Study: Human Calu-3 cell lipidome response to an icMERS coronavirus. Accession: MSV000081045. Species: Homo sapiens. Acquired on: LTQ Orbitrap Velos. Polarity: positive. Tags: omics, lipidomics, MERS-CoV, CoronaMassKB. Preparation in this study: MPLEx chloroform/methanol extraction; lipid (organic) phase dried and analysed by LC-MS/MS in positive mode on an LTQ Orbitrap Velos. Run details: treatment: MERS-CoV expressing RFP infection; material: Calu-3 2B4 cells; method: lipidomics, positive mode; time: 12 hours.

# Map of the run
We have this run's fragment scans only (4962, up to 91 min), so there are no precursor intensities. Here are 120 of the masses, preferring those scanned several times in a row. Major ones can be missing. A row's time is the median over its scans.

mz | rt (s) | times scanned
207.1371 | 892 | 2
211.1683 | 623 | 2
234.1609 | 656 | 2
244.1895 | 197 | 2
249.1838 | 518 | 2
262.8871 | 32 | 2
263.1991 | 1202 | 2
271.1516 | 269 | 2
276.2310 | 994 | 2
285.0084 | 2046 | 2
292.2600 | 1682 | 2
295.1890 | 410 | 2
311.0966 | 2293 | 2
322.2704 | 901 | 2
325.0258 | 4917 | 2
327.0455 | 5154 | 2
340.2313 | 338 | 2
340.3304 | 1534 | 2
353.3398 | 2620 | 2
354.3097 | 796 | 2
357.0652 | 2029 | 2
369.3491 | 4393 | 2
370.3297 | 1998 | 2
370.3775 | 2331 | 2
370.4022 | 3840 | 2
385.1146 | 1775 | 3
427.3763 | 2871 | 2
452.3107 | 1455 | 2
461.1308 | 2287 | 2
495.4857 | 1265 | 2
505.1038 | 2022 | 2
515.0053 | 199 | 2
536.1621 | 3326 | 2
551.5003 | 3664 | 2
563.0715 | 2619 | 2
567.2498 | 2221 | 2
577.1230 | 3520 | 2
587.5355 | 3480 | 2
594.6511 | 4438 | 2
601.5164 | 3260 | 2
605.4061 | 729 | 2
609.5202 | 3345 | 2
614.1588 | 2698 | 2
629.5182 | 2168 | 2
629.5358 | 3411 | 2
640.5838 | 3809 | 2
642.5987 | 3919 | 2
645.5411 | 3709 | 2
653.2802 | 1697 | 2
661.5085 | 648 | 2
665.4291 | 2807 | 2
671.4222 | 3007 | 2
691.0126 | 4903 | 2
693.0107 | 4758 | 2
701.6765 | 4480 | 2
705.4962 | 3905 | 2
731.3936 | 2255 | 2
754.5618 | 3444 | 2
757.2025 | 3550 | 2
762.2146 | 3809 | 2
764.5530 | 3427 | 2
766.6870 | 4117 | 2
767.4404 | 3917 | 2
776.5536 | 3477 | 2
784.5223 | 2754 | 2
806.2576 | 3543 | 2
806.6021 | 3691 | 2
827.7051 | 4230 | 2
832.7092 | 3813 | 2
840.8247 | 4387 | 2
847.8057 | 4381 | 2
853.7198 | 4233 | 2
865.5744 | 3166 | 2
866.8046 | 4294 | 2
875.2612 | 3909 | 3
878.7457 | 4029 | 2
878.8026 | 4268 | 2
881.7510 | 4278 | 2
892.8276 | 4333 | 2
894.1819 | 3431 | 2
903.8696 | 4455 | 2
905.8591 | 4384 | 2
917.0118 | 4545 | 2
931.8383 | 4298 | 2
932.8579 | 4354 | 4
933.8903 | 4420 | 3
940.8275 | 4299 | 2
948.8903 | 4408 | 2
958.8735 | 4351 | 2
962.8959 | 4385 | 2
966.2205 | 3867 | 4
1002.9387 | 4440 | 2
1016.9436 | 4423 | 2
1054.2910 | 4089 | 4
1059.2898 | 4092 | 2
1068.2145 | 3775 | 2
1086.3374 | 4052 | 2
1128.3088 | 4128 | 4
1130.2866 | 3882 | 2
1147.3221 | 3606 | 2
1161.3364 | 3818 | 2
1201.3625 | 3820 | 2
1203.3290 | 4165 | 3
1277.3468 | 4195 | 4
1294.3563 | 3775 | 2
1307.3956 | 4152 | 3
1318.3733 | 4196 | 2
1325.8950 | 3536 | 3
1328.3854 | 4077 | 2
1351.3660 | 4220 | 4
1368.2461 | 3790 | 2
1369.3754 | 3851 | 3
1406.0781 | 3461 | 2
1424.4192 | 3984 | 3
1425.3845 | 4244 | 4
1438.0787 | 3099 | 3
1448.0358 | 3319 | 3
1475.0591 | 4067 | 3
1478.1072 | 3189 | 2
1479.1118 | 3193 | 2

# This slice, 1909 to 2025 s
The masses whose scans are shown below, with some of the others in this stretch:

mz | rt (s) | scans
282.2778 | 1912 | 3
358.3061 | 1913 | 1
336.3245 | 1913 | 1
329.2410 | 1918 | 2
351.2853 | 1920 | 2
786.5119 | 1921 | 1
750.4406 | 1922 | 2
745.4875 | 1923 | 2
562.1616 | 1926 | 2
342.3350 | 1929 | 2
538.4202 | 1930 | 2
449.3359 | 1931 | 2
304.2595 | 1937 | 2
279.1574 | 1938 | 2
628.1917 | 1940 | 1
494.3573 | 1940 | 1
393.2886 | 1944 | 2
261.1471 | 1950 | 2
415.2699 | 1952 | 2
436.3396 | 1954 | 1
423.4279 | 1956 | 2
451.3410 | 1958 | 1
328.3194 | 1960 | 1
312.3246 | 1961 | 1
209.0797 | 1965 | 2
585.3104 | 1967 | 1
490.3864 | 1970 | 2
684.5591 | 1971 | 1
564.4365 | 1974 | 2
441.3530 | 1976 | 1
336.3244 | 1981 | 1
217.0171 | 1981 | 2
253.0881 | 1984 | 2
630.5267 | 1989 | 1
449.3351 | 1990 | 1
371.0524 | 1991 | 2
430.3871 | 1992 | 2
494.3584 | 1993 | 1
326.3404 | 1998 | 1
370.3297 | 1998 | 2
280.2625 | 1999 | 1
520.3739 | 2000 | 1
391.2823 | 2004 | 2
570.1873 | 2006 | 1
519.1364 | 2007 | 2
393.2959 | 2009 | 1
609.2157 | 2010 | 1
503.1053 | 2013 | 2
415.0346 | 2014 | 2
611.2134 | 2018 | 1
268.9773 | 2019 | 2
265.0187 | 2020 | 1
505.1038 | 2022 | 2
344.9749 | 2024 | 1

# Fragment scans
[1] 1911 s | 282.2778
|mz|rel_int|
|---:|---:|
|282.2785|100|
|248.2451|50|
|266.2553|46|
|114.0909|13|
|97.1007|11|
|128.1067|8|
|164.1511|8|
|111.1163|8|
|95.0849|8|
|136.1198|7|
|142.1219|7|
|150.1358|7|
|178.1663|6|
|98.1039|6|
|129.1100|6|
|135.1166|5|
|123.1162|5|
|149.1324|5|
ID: Composition C18H36NO+; not identified further.

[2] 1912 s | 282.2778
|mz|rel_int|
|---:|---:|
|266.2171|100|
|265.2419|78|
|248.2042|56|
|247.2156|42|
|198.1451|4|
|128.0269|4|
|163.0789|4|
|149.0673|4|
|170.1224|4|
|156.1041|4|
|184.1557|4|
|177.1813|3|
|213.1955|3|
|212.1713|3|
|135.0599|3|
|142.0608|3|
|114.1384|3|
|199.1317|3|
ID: Ion formula probably C18H36NO+. Some main peaks are unassigned, so the spectrum may be mixed.

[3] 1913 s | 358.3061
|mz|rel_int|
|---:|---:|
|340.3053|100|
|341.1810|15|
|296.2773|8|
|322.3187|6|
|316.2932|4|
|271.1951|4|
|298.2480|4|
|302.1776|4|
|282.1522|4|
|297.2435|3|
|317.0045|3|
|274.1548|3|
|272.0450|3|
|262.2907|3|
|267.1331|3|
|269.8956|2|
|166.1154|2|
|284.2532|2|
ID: Composition C22H41NNaO+; not identified further. This ion alone may not settle the call.

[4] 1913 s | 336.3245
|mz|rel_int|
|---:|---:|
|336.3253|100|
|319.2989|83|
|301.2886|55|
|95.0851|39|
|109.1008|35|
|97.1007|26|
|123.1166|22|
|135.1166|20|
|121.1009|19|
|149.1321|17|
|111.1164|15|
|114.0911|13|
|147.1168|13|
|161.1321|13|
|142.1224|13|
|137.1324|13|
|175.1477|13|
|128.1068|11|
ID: A weak lead: FA 22:2 amide, C22H41NO, [M+H]+.
Fragment ions: 336.3253 precursor; 319.2989 C22H39O+; 301.2886 C22H37+; 175.1477 C13H19+; 161.1321 C12H17+; 149.1321 C11H17+; 147.1168 C11H15+; 142.1224 C8H16NO+; 137.1324 C10H17+; 135.1166 C10H15+; 128.1068 C7H14NO+; 123.1166 C9H15+; 121.1009 C9H13+; 114.0911 C6H12NO+; 111.1164 C8H15+; 109.1008 C8H13+; 97.1007 C7H13+; 95.0851 C7H11+

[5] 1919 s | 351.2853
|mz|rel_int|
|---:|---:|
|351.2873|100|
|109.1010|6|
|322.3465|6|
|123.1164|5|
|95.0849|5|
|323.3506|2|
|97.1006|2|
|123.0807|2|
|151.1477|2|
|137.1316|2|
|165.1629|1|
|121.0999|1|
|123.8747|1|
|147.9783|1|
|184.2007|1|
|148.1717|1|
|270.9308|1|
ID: Ion formula probably C20H40NaO3+. This ion alone may not settle the call.
Fragment ions: 351.2873 precursor; 165.1629 C12H21+; 151.1477 C11H19+; 137.1316 C10H17+; 123.1164 C9H15+; 123.0807 C8H11O+; 109.1010 C8H13+; 97.1006 C7H13+; 95.0849 C7H11+

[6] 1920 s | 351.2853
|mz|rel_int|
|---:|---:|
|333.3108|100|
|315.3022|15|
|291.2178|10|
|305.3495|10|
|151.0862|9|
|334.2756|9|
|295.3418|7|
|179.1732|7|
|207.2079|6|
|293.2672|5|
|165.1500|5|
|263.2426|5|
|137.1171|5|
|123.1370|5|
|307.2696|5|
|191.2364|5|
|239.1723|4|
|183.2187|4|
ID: Ion formula probably C20H40NaO3+. This ion alone may not settle the call. Some main peaks are unassigned, so the spectrum may be mixed.

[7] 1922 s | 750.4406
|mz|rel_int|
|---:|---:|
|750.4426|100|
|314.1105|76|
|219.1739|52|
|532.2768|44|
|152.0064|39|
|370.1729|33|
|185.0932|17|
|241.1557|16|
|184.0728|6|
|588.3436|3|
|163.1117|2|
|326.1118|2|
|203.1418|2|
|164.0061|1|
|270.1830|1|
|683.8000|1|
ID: Likely formula C44H61N3O6 ([M+Na]+, ion C44H61N3NaO6+).
Structure candidates for C44H61N3O6 [M+Na]+, most likely first: CC(C)(C)c1cc(Cn2c(=O)n(Cc3cc(C(C)(C)C)c(O)c(C(C)(C)C)c3)c(=O)n(Cc3cc(C(C)(C)C)c(O)c(C(C)(C)C)c3)c2=O)ccc1O (24%); CCCCc1cc(O)ccc1Cn1c(=O)n(Cc2cc(CCCC)c(O)c(CCCC)c2)c(=O)n(Cc2cc(CCCC)c(O)c(CCCC)c2)c1=O (3%); other (73%)
Fragment ions: 750.4426 precursor; 532.2768 C29H39N3NaO5+; 370.1729 C18H25N3NaO4+; 314.1105 C14H17N3NaO4+; 241.1557 C15H22NaO+; 219.1739 C15H23O+; 185.0932 C11H14NaO+; 152.0064 C3H3N3NaO3+

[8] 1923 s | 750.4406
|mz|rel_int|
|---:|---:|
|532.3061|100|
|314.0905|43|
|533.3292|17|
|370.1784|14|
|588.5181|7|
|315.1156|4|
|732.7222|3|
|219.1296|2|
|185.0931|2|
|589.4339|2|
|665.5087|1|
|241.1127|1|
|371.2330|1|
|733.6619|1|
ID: Likely formula C44H61N3O6 ([M+Na]+, ion C44H61N3NaO6+). This scan alone may not settle the call.
Structure candidates for C44H61N3O6 [M+Na]+, most likely first: CC(C)(C)c1cc(Cn2c(=O)n(Cc3cc(C(C)(C)C)c(O)c(C(C)(C)C)c3)c(=O)n(Cc3cc(C(C)(C)C)c(O)c(C(C)(C)C)c3)c2=O)ccc1O (17%); other (83%)
Fragment ions: 533.3292 C37H43NO2+•; 532.3061 C33H42NO5+; 314.0905 C17H13N3NaO2+

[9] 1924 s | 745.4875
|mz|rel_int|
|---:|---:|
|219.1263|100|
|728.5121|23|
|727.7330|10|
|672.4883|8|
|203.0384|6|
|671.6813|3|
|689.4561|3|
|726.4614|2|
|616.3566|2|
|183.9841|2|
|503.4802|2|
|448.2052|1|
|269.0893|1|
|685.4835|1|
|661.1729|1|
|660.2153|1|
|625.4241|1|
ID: Elutes with scan 7, and the two masses fit one molecule, C44H61N3O6, as [M+Na]+ there and [M+NH4]+ here. The ion is then C44H65N4O6+.

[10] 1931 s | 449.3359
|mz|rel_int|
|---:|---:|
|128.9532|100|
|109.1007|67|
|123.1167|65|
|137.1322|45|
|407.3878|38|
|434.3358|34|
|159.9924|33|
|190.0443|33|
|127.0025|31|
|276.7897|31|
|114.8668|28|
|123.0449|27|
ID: Ion formula probably C26H45N2O4+. This scan alone may not settle the call.

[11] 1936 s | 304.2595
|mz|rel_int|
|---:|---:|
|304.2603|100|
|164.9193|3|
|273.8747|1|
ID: Ion formula probably C18H35NNaO+. This ion alone may not settle the call.

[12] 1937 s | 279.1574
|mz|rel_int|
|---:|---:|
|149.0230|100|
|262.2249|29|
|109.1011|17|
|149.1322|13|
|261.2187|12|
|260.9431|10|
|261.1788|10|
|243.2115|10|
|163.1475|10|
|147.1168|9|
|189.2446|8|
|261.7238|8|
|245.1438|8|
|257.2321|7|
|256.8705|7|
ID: Likely formula C16H22O4 ([M+H]+, ion C16H23O4+). Class: Benzene and substituted derivatives.
Structure candidates for C16H22O4 [M+H]+, most likely first: Dibutyl phthalate, CCCCOC(=O)c1ccccc1C(=O)OCCCC (13%); Octyl hydrogen phthalate, CCCCCCCCOC(=O)c1ccccc1C(=O)O (4%); Diisobutyl phthalate, CC(C)COC(=O)c1ccccc1C(=O)OCC(C)C (4%); other (79%)
Fragment ions: 163.1475 C12H19+; 149.1322 C11H17+; 149.0230 C8H5O3+; 147.1168 C11H15+; 109.1011 C8H13+

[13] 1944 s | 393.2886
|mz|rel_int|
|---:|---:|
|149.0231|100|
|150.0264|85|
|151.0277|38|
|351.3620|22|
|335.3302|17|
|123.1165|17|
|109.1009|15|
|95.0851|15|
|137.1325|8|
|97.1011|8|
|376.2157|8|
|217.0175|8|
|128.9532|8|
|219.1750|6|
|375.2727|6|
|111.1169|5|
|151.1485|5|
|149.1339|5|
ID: Low-mass fragments fit 151.1485 C11H19+, 137.1325 C10H17+, 123.1165 C9H15+, 111.1169 C8H15+, 109.1009 C8H13+, 97.1011 C7H13+, 95.0851 C7H11+. Formula: undetermined. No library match.

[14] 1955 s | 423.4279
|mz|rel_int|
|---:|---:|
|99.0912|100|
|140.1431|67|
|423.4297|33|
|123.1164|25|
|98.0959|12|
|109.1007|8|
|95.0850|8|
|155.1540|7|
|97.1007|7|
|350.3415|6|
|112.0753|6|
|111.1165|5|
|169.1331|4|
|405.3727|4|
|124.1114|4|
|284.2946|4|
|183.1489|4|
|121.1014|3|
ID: [M+H]+ of C27H54N2O; a weak lead is N-(2,2,6,6-tetramethylpiperidin-4-yl)octadecanamide, CCCCCCCCCCCCCCCCCC(=O)NC1CC(C)(C)NC(C)(C)C1 or something close to it.
Fragment ions: 423.4297 precursor; 350.3415 C23H44NO+; 284.2946 C18H38NO+; 169.1331 C9H17N2O+; 155.1540 C9H19N2+; 140.1431 C9H18N+; 124.1114 C8H14N+; 123.1164 C9H15+; 112.0753 C6H10NO+; 111.1165 C8H15+; 109.1007 C8H13+; 99.0912 C5H11N2+; 98.0959 C6H12N+; 97.1007 C7H13+; 95.0850 C7H11+

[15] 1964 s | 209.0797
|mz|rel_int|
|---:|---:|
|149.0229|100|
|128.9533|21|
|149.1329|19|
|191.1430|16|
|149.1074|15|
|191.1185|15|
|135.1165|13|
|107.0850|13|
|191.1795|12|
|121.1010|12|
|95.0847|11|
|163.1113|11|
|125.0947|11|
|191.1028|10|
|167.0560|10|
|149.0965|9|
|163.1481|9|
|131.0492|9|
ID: Ion formula probably C11H13O4+.

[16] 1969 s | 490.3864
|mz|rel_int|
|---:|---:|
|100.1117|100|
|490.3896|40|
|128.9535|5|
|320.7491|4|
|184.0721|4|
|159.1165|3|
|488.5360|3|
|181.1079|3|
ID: Ion formula probably C30H52NO4+. This scan alone may not settle the call.
Fragment ions: 490.3896 precursor; 100.1117 C6H14N+

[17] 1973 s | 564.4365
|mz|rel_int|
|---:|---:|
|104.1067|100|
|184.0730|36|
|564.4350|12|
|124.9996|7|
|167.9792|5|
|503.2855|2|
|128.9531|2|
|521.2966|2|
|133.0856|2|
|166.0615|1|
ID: Likely formula C30H62NO6P ([M+H]+, ion C30H63NO6P+). Class: Glycerophospholipids.
Fragment ions: 564.4350 precursor; 184.0730 C5H15NO4P+; 124.9996 C2H6O4P+; 104.1067 C5H14NO+

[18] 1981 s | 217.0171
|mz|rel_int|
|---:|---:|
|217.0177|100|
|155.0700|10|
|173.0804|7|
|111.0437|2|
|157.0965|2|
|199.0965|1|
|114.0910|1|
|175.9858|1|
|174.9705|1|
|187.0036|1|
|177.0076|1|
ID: Low-mass fragments fit 111.0437 C6H7O2+. Formula: undetermined. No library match.

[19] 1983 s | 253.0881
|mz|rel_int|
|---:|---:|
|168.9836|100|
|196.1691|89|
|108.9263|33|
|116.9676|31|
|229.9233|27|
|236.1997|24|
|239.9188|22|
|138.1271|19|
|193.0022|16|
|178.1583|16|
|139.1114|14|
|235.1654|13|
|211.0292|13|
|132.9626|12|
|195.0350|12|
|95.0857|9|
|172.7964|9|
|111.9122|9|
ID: Low-mass fragments fit 139.1114 C9H15O+, 95.0857 C7H11+. Formula: undetermined. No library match.

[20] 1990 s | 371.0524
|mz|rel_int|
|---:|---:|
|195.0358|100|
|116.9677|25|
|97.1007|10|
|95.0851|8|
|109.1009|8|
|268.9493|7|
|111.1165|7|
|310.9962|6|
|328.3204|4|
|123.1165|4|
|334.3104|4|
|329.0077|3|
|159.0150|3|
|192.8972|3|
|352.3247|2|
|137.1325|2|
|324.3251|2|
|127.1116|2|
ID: Reads as metal adduct ion. This scan alone may not settle the call.

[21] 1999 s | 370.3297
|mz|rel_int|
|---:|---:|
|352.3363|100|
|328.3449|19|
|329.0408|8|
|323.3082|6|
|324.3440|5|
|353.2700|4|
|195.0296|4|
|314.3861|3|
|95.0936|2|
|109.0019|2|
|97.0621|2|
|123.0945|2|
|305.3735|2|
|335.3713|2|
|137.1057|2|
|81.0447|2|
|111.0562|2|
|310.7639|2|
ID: Composition C22H44NO3+; not identified further. This scan alone may not settle the call. Some main peaks are unassigned, so the spectrum may be mixed.

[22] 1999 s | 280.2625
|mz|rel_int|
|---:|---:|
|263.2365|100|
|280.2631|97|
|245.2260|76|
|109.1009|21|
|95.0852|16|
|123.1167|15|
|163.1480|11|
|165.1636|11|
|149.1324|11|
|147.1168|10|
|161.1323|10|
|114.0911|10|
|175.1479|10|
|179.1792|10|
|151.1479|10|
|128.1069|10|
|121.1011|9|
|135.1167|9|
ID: Likely formula C18H33NO ([M+H]+, ion C18H34NO+). Class: Fatty Acyls.
Fragment ions: 280.2631 precursor; 263.2365 C18H31O+; 245.2260 C18H29+; 179.1792 C13H23+; 165.1636 C12H21+; 163.1480 C12H19+; 151.1479 C11H19+; 149.1324 C11H17+; 147.1168 C11H15+; 135.1167 C10H15+; 128.1069 C7H14NO+; 123.1167 C9H15+; 121.1011 C9H13+; 114.0911 C6H12NO+; 109.1009 C8H13+; 95.0852 C7H11+

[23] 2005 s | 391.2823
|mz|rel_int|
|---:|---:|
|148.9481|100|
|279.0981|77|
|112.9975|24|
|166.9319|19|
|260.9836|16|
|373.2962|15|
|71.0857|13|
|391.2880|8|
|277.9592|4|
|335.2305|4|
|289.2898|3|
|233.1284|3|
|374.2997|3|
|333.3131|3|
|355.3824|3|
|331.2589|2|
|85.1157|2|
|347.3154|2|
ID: Ion formula probably C24H39O4+. Some main peaks are unassigned, so the spectrum may be mixed.

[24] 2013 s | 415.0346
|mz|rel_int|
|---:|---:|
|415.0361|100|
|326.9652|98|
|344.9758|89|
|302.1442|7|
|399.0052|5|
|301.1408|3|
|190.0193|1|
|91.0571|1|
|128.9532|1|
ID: Reads as inorganic or metal-containing ion.

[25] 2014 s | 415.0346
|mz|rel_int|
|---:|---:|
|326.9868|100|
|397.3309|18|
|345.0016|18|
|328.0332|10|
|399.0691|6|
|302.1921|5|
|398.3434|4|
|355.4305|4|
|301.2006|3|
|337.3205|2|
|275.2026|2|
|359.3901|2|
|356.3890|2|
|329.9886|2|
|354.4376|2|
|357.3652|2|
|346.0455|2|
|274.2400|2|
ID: Reads as inorganic or metal-containing ion. This scan alone may not settle the call.

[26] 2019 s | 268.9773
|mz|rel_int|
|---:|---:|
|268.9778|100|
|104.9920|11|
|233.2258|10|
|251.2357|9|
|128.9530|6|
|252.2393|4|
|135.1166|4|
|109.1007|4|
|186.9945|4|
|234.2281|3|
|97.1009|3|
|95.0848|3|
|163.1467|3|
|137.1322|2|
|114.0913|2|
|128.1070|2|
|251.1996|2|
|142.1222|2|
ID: Formula: undetermined. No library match.

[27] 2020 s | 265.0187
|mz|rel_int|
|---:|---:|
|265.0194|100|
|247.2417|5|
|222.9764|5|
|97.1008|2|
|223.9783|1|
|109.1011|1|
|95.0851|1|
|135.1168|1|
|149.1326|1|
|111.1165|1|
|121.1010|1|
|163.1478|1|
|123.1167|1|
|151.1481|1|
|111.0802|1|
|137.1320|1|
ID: Formula: undetermined. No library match.

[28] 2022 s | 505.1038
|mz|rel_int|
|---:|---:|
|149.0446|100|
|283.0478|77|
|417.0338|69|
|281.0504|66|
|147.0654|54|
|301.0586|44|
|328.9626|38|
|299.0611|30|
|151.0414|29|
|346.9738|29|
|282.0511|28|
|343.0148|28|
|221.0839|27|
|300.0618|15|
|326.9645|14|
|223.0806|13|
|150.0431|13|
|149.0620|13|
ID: Low-mass fragments fit 149.0446 C5H9O5+, 147.0654 C6H11O4+. Formula: undetermined. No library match.

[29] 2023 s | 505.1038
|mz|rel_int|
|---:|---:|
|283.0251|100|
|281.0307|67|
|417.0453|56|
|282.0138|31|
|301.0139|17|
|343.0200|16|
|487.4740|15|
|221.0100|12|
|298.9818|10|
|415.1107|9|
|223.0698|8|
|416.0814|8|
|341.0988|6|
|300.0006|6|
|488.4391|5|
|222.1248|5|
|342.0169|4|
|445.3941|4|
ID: Reads as siloxane background ion. This scan alone may not settle the call.

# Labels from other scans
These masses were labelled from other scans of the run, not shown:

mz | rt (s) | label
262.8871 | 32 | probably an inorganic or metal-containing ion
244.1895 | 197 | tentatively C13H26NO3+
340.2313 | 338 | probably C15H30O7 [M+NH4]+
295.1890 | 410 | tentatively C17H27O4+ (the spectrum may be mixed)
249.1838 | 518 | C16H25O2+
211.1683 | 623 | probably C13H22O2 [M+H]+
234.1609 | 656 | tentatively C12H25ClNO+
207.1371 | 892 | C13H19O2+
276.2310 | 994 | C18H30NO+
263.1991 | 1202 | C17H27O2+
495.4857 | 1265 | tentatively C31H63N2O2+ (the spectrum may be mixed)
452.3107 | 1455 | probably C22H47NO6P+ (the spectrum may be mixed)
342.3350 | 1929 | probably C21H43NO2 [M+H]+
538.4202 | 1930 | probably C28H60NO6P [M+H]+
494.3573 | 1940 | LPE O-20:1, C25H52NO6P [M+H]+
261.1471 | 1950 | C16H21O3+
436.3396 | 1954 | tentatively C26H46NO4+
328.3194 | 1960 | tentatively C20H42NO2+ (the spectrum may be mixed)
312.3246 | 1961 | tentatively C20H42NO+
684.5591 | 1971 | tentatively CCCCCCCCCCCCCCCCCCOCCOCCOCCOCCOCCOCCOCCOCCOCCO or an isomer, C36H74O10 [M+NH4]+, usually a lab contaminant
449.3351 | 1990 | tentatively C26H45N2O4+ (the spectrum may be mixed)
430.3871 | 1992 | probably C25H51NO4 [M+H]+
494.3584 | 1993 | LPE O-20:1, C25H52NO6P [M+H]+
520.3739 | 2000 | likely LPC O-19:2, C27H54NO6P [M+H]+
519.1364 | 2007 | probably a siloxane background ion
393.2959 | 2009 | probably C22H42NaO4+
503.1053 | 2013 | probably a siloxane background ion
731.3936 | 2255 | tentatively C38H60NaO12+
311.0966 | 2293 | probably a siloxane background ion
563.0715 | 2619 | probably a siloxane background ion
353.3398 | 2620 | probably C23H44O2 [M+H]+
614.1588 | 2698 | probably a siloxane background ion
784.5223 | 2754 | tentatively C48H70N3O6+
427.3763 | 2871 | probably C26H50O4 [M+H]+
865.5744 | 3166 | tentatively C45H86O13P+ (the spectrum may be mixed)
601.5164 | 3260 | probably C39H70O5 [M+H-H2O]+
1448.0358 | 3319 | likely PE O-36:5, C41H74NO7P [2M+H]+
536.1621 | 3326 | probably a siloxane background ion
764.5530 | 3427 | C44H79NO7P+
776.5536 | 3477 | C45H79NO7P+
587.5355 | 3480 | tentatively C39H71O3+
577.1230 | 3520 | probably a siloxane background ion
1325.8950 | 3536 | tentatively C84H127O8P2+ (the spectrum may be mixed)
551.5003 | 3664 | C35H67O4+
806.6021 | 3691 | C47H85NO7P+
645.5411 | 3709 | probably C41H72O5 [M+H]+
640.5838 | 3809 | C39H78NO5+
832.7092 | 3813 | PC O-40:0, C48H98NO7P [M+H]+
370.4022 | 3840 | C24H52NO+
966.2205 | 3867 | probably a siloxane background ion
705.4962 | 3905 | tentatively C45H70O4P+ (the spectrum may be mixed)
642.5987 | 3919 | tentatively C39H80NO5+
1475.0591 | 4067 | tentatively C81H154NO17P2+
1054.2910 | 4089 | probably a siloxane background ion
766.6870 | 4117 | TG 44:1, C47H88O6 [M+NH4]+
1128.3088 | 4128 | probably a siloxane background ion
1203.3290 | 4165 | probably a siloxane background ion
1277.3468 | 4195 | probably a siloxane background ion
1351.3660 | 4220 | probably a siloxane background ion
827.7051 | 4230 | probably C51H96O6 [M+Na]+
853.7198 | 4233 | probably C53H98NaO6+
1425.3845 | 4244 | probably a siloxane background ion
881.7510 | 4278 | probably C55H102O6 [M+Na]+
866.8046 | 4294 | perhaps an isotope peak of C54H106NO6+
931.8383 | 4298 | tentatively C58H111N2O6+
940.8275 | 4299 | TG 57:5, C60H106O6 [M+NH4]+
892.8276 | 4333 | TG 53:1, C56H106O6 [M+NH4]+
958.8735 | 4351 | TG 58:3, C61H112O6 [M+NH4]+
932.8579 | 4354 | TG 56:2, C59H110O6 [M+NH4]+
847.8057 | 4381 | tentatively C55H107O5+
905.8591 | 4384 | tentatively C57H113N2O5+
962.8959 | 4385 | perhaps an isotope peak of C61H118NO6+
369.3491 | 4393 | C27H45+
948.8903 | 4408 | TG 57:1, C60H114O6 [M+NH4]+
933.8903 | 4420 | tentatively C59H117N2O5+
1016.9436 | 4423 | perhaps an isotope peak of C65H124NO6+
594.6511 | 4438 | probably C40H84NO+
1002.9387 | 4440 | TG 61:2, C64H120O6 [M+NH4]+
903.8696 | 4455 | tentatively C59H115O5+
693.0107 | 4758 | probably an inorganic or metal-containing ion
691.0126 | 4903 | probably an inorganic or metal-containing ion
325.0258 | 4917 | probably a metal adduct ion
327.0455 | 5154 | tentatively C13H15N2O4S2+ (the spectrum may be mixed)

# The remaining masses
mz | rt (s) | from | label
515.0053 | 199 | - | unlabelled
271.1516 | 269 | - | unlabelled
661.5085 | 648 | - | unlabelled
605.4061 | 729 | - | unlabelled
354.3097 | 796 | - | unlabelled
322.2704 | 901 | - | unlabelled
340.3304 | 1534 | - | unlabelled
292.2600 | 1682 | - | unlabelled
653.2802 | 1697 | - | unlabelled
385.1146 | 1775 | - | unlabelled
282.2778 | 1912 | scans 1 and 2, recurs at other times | probably C18H36NO+ (perhaps background, or a peak's tail)
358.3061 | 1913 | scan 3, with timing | probably [M+Na]+ of the molecule that gives 336.3245 (tentatively FA 22:2 amide), usually a lab contaminant
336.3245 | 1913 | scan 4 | tentatively FA 22:2 amide, C22H41NO [M+H]+, usually a lab contaminant
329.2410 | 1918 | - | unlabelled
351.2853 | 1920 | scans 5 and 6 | tentatively C20H40NaO3+
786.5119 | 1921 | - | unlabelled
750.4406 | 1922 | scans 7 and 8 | probably C44H61N3O6 [M+Na]+
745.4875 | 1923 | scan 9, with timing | probably [M+NH4]+ of the molecule that gives 750.4406 (C44H61N3O6)
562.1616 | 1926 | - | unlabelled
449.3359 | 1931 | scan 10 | tentatively C26H45N2O4+
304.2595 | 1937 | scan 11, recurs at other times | tentatively C18H35NNaO+ (perhaps background, or a peak's tail)
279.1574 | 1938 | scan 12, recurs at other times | probably C16H22O4 [M+H]+ (perhaps background, or a peak's tail)
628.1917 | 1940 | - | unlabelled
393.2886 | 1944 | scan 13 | unlabelled
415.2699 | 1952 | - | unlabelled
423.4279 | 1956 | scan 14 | tentatively N-(2,2,6,6-tetramethylpiperidin-4-yl)octadecanamide or an isomer, C27H54N2O [M+H]+, usually a lab contaminant
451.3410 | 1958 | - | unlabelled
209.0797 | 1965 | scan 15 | tentatively C11H13O4+
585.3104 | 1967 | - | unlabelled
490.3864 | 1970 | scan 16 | tentatively C30H52NO4+
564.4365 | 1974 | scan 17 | probably C30H62NO6P [M+H]+
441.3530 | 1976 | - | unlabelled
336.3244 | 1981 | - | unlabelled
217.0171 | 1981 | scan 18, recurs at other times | unlabelled (perhaps background, or a peak's tail)
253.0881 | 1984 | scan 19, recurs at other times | unlabelled (perhaps background, or a peak's tail)
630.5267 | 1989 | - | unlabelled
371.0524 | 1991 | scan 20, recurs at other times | probably a metal adduct ion (perhaps background, or a peak's tail)
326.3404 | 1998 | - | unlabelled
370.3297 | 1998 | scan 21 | probably C22H44NO3+ (the spectrum may be mixed)
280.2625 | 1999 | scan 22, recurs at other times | probably C18H33NO [M+H]+ (perhaps background, or a peak's tail)
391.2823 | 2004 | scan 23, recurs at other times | tentatively C24H39O4+ (the spectrum may be mixed) (perhaps background, or a peak's tail)
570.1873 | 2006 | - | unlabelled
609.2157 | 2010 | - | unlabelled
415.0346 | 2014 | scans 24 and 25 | probably an inorganic or metal-containing ion
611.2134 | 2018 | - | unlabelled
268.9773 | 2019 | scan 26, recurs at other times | unlabelled (perhaps background, or a peak's tail)
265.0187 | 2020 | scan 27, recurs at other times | unlabelled (perhaps background, or a peak's tail)
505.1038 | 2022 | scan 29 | probably a siloxane background ion
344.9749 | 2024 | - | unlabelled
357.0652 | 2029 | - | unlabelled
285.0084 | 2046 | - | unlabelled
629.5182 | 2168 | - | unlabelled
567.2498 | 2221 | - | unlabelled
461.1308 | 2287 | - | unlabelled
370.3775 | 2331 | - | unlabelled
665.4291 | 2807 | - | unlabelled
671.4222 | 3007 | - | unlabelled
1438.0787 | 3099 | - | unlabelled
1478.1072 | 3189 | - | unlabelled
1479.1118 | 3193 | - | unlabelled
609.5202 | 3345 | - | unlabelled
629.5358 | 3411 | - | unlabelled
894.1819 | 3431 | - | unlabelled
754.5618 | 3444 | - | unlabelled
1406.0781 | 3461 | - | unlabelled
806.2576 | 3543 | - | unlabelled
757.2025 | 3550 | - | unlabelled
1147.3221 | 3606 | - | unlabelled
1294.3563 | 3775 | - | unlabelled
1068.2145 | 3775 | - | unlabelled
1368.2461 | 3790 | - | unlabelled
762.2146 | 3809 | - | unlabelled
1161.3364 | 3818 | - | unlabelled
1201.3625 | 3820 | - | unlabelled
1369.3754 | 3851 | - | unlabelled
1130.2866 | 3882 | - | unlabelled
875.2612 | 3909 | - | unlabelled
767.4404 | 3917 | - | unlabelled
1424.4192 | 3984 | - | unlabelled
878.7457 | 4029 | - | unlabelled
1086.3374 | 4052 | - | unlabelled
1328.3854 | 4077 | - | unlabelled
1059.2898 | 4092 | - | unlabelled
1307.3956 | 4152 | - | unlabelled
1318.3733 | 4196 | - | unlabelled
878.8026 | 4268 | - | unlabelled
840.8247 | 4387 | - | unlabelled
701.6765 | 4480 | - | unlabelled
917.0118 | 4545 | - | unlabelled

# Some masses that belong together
- At 1913 s, 2 masses probably come from one molecule, tentatively FA 22:2 amide (C22H41NO), usually a lab contaminant: 336.3245 [M+H]+ and 358.3061 [M+Na]+.
- At 1922 s, 2 masses probably come from one molecule, C44H61N3O6: 750.4406 [M+Na]+ and 745.4875 [M+NH4]+.